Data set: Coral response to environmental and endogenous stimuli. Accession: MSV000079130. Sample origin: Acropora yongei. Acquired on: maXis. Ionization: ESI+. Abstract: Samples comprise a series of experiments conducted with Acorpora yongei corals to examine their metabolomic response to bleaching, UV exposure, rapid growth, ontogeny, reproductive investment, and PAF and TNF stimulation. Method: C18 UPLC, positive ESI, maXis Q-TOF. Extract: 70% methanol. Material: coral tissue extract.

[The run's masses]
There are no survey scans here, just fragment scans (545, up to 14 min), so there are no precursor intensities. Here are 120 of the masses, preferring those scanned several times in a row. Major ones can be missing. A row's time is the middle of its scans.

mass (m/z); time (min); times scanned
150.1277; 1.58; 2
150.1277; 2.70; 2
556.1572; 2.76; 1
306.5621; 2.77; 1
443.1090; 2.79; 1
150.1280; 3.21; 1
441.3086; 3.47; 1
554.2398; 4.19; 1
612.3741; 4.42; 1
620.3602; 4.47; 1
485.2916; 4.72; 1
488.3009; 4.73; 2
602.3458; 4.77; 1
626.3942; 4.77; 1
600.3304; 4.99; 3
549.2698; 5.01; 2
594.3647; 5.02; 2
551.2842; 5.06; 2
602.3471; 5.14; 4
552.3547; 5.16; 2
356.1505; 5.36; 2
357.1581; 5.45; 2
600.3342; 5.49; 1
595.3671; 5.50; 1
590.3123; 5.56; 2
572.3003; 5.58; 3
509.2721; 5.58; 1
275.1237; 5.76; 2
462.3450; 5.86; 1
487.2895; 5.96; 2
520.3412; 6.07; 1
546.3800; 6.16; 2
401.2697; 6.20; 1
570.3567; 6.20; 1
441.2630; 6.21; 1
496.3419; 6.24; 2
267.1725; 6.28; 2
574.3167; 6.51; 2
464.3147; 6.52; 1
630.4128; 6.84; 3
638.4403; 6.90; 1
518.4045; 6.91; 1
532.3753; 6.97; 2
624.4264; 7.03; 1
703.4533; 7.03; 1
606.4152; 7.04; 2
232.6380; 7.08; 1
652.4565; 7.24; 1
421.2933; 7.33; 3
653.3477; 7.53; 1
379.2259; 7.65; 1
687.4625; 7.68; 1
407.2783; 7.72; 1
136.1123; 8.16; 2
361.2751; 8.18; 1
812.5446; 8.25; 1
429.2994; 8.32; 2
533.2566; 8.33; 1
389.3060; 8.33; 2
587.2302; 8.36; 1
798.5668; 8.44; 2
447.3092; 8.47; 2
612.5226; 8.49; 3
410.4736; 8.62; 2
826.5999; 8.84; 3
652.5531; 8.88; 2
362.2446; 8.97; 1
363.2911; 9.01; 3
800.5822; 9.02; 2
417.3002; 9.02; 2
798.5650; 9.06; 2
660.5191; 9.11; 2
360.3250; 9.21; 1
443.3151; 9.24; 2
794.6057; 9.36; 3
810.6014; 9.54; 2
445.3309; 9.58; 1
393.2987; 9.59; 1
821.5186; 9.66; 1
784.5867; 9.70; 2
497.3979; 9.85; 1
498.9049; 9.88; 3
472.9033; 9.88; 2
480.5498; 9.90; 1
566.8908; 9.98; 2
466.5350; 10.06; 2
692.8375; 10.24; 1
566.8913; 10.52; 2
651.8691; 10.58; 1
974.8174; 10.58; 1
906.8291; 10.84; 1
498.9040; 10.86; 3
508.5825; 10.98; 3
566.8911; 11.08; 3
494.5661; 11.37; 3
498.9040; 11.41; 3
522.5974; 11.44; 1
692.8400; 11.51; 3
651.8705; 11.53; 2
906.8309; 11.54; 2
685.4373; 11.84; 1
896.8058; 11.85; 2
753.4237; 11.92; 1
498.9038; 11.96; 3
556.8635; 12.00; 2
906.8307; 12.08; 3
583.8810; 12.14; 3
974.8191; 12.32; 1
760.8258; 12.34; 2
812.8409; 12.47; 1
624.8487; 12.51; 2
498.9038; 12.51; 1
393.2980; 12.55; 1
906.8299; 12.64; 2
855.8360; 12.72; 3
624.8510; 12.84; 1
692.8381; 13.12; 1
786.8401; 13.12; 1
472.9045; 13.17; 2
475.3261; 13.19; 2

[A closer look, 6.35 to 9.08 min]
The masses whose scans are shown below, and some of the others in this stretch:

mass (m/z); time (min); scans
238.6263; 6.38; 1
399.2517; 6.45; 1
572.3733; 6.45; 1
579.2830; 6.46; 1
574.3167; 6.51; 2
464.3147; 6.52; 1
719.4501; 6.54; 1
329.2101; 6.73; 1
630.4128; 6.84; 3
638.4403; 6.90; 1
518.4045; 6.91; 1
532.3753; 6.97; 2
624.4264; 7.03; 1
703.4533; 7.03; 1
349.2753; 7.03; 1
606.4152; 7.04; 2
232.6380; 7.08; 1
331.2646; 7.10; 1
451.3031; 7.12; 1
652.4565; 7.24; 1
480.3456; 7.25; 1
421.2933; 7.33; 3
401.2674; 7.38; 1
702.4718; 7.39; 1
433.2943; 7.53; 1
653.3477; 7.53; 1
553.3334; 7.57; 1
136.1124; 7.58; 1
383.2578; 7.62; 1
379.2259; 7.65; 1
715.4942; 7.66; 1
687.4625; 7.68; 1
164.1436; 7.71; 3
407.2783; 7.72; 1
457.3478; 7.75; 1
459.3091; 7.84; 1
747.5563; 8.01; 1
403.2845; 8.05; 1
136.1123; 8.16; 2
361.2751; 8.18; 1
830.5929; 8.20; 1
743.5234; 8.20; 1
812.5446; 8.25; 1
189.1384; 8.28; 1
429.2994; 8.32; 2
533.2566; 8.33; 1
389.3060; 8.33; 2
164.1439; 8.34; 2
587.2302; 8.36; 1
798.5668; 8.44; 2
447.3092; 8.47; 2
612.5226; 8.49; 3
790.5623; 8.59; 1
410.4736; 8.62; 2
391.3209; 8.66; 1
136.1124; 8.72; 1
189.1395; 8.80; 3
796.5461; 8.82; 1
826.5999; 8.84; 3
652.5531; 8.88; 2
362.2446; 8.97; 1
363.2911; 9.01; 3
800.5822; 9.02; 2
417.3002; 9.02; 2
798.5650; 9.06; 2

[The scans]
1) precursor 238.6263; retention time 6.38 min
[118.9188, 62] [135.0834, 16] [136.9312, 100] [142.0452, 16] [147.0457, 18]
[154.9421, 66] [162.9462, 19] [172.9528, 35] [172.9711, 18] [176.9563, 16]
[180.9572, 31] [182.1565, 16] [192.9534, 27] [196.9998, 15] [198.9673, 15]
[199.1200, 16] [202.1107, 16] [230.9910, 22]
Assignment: Reads as inorganic or metal-containing ion. This scan alone may not settle the call.

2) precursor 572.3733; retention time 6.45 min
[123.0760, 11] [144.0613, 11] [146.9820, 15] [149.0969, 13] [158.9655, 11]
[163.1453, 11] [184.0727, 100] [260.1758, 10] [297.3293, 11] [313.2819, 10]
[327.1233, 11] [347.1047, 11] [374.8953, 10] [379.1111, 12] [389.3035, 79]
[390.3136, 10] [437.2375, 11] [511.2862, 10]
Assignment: Ion formula probably C30H55NO7P+.
Peak assignments: 389.3035 C25H41O3+; 184.0727 C5H15NO4P+; 149.0969 C10H13O+

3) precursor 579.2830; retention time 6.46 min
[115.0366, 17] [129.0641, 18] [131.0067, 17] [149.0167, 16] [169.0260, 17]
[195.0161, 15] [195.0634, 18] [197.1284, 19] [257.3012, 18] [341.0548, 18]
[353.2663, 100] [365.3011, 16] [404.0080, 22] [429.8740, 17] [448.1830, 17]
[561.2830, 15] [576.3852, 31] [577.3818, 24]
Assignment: A weak lead: SQMG 16:0, C25H48O11S, [M+Na]+. This scan alone may not settle the call.
Peak assignments: 115.0366 C3H8NaO3+

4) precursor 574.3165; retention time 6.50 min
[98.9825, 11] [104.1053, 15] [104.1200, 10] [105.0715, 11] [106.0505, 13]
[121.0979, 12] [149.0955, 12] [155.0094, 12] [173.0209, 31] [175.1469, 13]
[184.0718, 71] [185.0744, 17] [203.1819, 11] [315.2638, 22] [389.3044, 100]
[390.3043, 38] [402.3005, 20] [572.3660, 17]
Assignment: A weak lead: LPS 22:4, C28H48NO9P, [M+H]+.
Peak assignments: 402.3005 C25H40NO3+; 389.3044 C25H41O3+; 184.0718 C5H15NO4P+; 175.1469 C13H19+; 173.0209 C3H10O6P+; 155.0094 C3H8O5P+; 149.0955 C10H13O+; 106.0505 C3H8NO3+; 105.0715 C8H9+; 104.1053 C5H14NO+; 98.9825 H4O4P+

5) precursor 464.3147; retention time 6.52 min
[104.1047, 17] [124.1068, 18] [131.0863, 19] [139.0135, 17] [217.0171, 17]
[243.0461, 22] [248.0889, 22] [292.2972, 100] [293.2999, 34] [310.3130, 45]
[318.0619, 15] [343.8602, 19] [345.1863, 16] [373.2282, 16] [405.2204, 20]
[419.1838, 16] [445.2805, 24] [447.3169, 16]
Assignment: Ion formula C23H47NO6P+; adduct and structure open. This scan alone may not settle the call. Much of the strong signal is not assigned to this ion.

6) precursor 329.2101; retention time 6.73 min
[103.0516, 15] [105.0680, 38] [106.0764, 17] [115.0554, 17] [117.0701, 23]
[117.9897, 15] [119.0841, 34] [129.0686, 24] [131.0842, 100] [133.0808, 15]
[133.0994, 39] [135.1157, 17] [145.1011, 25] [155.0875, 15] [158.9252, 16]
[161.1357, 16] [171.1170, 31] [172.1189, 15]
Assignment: Ion formula probably C21H29O3+.
Peak assignments: 171.1170 C13H15+; 145.1011 C11H13+; 135.1157 C10H15+; 133.0994 C10H13+; 131.0842 C10H11+; 129.0686 C10H9+; 119.0841 C9H11+; 117.0701 C9H9+; 115.0554 C9H7+; 105.0680 C8H9+
Candidates for C21H28O3 [M+H]+, with the chance of each: Furospongolide, CC(=CCCc1ccoc1)CCC=C(C)CCCC1=CC(=O)OC1 0.13; something else 0.87

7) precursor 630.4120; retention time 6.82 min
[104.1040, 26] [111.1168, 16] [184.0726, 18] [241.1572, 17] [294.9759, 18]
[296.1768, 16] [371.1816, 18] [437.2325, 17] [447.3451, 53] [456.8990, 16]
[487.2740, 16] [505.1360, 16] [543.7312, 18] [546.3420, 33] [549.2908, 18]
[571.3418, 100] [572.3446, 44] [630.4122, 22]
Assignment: A weak lead: PC 23:0, C31H62NO8P, [M+Na]+. Another ion of the same compound would help confirm this.
Peak assignments: 630.4122 C31H62NNaO8P+ precursor; 571.3418 C28H53NaO8P+; 487.2740 C23H45NaO7P+; 371.1816 C15H32O8P+; 111.1168 C8H15+

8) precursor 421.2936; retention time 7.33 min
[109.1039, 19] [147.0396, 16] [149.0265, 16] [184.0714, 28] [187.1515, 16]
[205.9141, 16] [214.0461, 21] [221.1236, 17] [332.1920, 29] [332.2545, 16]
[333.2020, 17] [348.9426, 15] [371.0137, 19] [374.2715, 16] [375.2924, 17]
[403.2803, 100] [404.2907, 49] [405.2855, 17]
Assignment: Ion formula probably C25H41O5+. This scan alone may not settle the call. Much of the strong signal is not assigned to this ion.

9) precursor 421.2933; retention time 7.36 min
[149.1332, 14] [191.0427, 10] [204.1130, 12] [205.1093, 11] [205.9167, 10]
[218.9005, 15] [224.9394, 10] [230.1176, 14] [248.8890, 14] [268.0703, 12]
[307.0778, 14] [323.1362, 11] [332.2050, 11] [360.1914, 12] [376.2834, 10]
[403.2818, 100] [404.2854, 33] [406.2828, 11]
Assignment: Ion formula probably C25H41O5+. Much of the strong signal is not assigned to this ion.

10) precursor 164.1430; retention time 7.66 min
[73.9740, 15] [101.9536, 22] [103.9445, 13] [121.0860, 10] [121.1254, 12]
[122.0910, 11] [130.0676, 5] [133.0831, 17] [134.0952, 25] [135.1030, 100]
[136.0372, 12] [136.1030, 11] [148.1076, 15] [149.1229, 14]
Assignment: Ion formula probably C11H18N+. Much of the strong signal is not assigned to this ion.

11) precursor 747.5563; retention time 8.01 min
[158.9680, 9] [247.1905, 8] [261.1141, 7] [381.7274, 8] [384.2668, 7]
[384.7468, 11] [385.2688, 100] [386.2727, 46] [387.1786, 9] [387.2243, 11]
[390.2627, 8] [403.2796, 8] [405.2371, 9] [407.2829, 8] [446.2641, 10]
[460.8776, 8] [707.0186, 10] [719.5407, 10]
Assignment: C46H76NaO6+; most likely C23H38O3 as [2M+Na]+. No structure assigned. Another ion of the same compound would help confirm this.
Peak assignments: 407.2829 C24H39O5+; 405.2371 C25H34NaO3+; 385.2688 C23H38NaO3+; 261.1141 C15H17O4+; 247.1905 C13H27O4+

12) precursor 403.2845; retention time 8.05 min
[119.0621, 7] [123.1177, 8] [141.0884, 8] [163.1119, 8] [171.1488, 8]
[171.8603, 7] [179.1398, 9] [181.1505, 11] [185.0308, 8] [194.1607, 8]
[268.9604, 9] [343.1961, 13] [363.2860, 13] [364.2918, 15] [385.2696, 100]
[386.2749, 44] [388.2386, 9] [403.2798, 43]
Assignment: Ion formula probably C23H40NaO4+. This scan alone may not settle the call.
Peak assignments: 385.2696 C23H38NaO3+; 179.1398 C10H20NaO+; 163.1119 C11H15O+; 141.0884 C6H14NaO2+; 123.1177 C9H15+

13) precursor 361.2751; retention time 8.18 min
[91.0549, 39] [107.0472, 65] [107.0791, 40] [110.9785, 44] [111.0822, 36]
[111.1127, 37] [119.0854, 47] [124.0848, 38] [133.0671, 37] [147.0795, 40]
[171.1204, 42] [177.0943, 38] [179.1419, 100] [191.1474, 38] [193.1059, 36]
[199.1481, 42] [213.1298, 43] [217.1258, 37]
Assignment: Ion formula probably C23H37O3+. Much of the strong signal is not assigned to this ion.

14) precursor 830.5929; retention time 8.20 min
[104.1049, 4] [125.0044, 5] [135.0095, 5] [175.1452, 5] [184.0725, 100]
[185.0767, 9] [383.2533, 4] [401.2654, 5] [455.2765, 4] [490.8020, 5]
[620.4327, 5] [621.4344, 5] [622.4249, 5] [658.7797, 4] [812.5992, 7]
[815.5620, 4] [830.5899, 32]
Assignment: Ion formula probably C45H85NO10P+.
Peak assignments: 830.5899 C45H85NO10P+ precursor; 184.0725 C5H15NO4P+

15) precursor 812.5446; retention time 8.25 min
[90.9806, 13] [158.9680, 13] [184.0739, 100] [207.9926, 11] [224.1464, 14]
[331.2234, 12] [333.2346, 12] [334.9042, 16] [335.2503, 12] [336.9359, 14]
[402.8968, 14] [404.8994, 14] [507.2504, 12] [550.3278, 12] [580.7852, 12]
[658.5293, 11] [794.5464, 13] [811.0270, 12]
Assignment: Ion formula probably C44H79NO10P+. This scan alone may not settle the call.

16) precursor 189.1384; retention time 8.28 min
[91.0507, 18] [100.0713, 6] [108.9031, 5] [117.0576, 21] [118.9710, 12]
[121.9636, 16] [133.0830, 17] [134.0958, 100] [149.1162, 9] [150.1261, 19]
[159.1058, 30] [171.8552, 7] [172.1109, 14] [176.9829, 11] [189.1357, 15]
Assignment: Ion formula probably C12H17N2+.
Peak assignments: 172.1109 C12H14N+; 150.1261 C10H16N+; 134.0958 C9H12N+

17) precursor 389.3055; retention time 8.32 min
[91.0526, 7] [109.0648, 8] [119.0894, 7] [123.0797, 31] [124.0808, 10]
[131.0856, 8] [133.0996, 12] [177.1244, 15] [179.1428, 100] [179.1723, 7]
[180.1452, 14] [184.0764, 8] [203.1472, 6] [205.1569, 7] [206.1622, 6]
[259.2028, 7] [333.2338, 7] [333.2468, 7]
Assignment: Ion formula probably C25H41O3+. This scan alone may not settle the call.
Peak assignments: 259.2028 C18H27O+; 205.1569 C14H21O+; 179.1428 C12H19O+; 133.0996 C10H13+; 131.0856 C10H11+; 123.0797 C8H11O+; 109.0648 C7H9O+; 91.0526 C7H7+

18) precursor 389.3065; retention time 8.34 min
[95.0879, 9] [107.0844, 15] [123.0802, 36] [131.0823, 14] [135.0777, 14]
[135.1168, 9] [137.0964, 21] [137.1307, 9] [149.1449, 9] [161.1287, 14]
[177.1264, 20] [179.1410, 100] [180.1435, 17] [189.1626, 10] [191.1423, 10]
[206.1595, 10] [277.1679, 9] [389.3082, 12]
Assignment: Ion formula probably C25H41O3+. This scan alone may not settle the call.
Peak assignments: 389.3082 C25H41O3+ precursor; 191.1423 C13H19O+; 189.1626 C14H21+; 179.1410 C12H19O+; 177.1264 C12H17O+; 137.1307 C10H17+; 137.0964 C9H13O+; 135.1168 C10H15+; 123.0802 C8H11O+; 107.0844 C8H11+

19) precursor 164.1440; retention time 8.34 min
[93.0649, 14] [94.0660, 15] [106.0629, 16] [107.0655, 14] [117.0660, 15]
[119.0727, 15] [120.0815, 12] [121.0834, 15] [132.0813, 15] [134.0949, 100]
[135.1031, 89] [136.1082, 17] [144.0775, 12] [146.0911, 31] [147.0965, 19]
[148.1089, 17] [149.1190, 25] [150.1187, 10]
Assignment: C11H18N+; most likely C11H17N as [M+H]+. No structure assigned. This scan alone may not settle the call.
Peak assignments: 134.0949 C9H12N+; 120.0815 C8H10N+; 94.0660 C6H8N+

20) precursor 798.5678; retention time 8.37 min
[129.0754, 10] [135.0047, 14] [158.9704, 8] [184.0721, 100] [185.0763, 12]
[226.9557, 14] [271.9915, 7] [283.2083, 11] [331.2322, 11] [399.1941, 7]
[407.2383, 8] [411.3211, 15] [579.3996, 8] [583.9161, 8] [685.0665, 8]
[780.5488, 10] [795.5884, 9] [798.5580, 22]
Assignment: Ion formula probably C44H81NO9P+.
Peak assignments: 798.5580 C44H81NO9P+ precursor; 780.5488 C44H79NO8P+; 579.3996 C30H60O8P+; 283.2083 C20H27O+; 184.0721 C5H15NO4P+; 158.9704 CH4O7P+

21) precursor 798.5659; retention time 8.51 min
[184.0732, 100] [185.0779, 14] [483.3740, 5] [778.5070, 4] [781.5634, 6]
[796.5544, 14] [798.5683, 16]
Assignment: C44H81NO9P+; most likely C44H80NO9P as [M+H]+. No structure assigned.
Peak assignments: 798.5683 C44H81NO9P+ precursor; 184.0732 C5H15NO4P+

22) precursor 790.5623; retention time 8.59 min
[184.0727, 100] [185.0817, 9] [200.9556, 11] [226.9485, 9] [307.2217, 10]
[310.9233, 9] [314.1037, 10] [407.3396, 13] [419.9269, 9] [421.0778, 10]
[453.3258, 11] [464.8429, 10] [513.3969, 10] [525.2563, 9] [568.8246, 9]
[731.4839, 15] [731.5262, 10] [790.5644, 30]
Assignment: Ion formula probably C42H81NO10P+. This scan alone may not settle the call.
Peak assignments: 790.5644 C42H81NO10P+ precursor; 731.5262 C40H76O9P+; 731.4839 C39H72O10P+; 513.3969 C26H58O7P+; 453.3258 C26H45O6+; 314.1037 C17H16NO5+; 185.0817 C9H13O4+; 184.0727 C5H15NO4P+

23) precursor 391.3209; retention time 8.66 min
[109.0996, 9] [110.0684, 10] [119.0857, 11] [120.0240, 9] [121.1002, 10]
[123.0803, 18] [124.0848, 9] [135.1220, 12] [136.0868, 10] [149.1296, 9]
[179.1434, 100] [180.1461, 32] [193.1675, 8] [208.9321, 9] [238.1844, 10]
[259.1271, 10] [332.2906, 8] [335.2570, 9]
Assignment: Ion formula probably C25H43O3+.
Peak assignments: 335.2570 C21H35O3+; 179.1434 C12H19O+; 123.0803 C8H11O+; 121.1002 C9H13+; 119.0857 C9H11+; 109.0996 C8H13+

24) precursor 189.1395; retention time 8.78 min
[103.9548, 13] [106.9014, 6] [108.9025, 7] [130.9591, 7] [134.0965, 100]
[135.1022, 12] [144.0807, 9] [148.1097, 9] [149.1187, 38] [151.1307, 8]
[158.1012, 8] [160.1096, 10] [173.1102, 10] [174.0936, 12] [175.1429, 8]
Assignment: C12H17N2+; most likely C12H16N2 as [M+H]+. No structure assigned. This scan alone may not settle the call.
Peak assignments: 144.0807 C10H10N+; 134.0965 C9H12N+

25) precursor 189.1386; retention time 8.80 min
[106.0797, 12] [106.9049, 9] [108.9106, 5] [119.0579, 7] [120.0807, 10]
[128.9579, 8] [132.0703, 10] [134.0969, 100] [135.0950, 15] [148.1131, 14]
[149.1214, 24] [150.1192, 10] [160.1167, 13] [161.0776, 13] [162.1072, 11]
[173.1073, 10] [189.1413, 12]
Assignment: C12H17N2+; most likely C12H16N2 as [M+H]+. No structure assigned.
Peak assignments: 173.1073 C11H13N2+; 148.1131 C10H14N+; 134.0969 C9H12N+; 120.0807 C8H10N+

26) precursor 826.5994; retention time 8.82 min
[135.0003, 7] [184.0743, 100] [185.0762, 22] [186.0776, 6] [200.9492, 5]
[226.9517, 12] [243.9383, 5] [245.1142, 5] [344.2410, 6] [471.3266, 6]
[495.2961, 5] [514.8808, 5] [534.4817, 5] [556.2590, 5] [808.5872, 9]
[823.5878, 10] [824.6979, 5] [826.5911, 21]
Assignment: A weak lead: PC 38:4;O, C46H84NO9P, [M+H]+.
Peak assignments: 826.5911 C46H85NO9P+ precursor; 808.5872 C46H83NO8P+

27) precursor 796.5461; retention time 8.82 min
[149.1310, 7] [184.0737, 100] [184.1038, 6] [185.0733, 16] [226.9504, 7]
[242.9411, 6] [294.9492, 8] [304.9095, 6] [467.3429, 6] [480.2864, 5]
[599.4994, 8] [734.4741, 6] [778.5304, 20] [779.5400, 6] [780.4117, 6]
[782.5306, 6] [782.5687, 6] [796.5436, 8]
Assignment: C44H79NO9P+; most likely C44H78NO9P as [M+H]+. No structure assigned.
Peak assignments: 796.5436 C44H79NO9P+ precursor; 782.5306 C43H77NO9P+; 778.5304 C44H77NO8P+; 734.4741 C41H69NO8P+; 480.2864 C26H43NO5P+; 149.1310 C11H17+

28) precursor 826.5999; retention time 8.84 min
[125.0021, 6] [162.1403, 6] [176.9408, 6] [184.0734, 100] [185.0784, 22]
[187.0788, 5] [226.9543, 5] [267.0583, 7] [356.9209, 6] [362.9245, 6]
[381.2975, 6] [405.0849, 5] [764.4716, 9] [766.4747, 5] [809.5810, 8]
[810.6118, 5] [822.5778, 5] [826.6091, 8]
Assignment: Likely the lipid PC 38:4;O (C46H84NO9P, [M+H]+).
Peak assignments: 381.2975 C23H41O4+; 184.0734 C5H15NO4P+

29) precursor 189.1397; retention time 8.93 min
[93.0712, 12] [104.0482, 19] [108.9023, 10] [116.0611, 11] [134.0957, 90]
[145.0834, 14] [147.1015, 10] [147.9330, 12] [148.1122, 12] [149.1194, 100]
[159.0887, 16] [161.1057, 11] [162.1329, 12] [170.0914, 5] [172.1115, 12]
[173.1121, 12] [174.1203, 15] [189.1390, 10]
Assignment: C12H17N2+; most likely C12H16N2 as [M+H]+. No structure assigned.
Peak assignments: 189.1390 C12H17N2+ precursor; 172.1115 C12H14N+; 161.1057 C10H13N2+; 148.1122 C10H14N+; 134.0957 C9H12N+; 104.0482 C7H6N+; 93.0712 C7H9+

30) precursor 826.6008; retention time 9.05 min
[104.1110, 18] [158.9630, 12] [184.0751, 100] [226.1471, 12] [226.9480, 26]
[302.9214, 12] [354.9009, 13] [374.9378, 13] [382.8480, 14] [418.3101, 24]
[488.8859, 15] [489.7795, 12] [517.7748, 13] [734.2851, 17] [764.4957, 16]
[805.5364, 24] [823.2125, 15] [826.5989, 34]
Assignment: Ion formula probably C46H85NO9P+. This scan alone may not settle the call. Much of the strong signal is not assigned to this ion.

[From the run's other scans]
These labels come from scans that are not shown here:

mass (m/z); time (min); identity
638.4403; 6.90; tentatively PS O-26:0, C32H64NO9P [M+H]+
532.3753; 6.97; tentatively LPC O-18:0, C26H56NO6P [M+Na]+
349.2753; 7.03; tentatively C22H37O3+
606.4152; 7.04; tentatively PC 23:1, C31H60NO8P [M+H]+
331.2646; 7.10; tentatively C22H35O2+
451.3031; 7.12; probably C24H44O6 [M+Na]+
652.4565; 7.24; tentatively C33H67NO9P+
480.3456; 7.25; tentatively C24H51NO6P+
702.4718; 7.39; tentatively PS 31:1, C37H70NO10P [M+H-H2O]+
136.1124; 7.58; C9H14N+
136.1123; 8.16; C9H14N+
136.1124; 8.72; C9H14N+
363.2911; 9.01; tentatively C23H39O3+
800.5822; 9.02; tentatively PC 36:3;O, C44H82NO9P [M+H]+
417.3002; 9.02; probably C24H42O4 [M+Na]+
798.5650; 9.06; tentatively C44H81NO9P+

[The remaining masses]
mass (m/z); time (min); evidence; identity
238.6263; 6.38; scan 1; probably an inorganic or metal-containing ion
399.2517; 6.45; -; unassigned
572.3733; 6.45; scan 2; tentatively C30H55NO7P+
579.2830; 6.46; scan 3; tentatively SQMG 16:0, C25H48O11S [M+Na]+
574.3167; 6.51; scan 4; tentatively LPS 22:4, C28H48NO9P [M+H]+
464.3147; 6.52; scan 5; probably C23H47NO6P+ (the spectrum may be mixed)
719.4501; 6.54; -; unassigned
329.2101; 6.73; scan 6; tentatively C21H29O3+
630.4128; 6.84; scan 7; tentatively PC 23:0, C31H62NO8P [M+Na]+
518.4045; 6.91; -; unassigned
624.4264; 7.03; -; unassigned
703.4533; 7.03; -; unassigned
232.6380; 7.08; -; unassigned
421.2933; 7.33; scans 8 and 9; tentatively C25H41O5+ (the spectrum may be mixed)
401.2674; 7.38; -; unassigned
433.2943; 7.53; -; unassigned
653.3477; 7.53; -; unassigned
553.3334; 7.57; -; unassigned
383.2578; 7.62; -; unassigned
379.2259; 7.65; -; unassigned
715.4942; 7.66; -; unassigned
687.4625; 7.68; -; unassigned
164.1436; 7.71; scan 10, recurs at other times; tentatively C11H18N+ (the spectrum may be mixed) (perhaps background, or a peak's tail)
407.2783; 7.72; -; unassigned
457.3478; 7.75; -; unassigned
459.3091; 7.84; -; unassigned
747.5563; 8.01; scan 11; probably C23H38O3 [2M+Na]+
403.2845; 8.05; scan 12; tentatively C23H40NaO4+
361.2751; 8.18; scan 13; tentatively C23H37O3+ (the spectrum may be mixed)
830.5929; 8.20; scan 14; tentatively C45H85NO10P+
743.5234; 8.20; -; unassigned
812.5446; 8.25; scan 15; tentatively C44H79NO10P+
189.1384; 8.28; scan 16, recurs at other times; tentatively C12H17N2+ (perhaps background, or a peak's tail)
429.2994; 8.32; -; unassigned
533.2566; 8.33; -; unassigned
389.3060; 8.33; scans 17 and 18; tentatively C25H41O3+
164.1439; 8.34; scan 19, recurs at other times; probably C11H17N [M+H]+ (perhaps background, or a peak's tail)
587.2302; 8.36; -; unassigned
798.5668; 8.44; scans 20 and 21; probably C44H80NO9P [M+H]+
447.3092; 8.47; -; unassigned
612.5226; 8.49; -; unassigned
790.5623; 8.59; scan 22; tentatively C42H81NO10P+
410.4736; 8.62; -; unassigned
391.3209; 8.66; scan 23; tentatively C25H43O3+
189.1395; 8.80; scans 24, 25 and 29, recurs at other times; probably C12H16N2 [M+H]+ (perhaps background, or a peak's tail)
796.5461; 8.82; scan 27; probably C44H78NO9P [M+H]+
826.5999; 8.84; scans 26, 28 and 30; likely PC 38:4;O, C46H84NO9P [M+H]+
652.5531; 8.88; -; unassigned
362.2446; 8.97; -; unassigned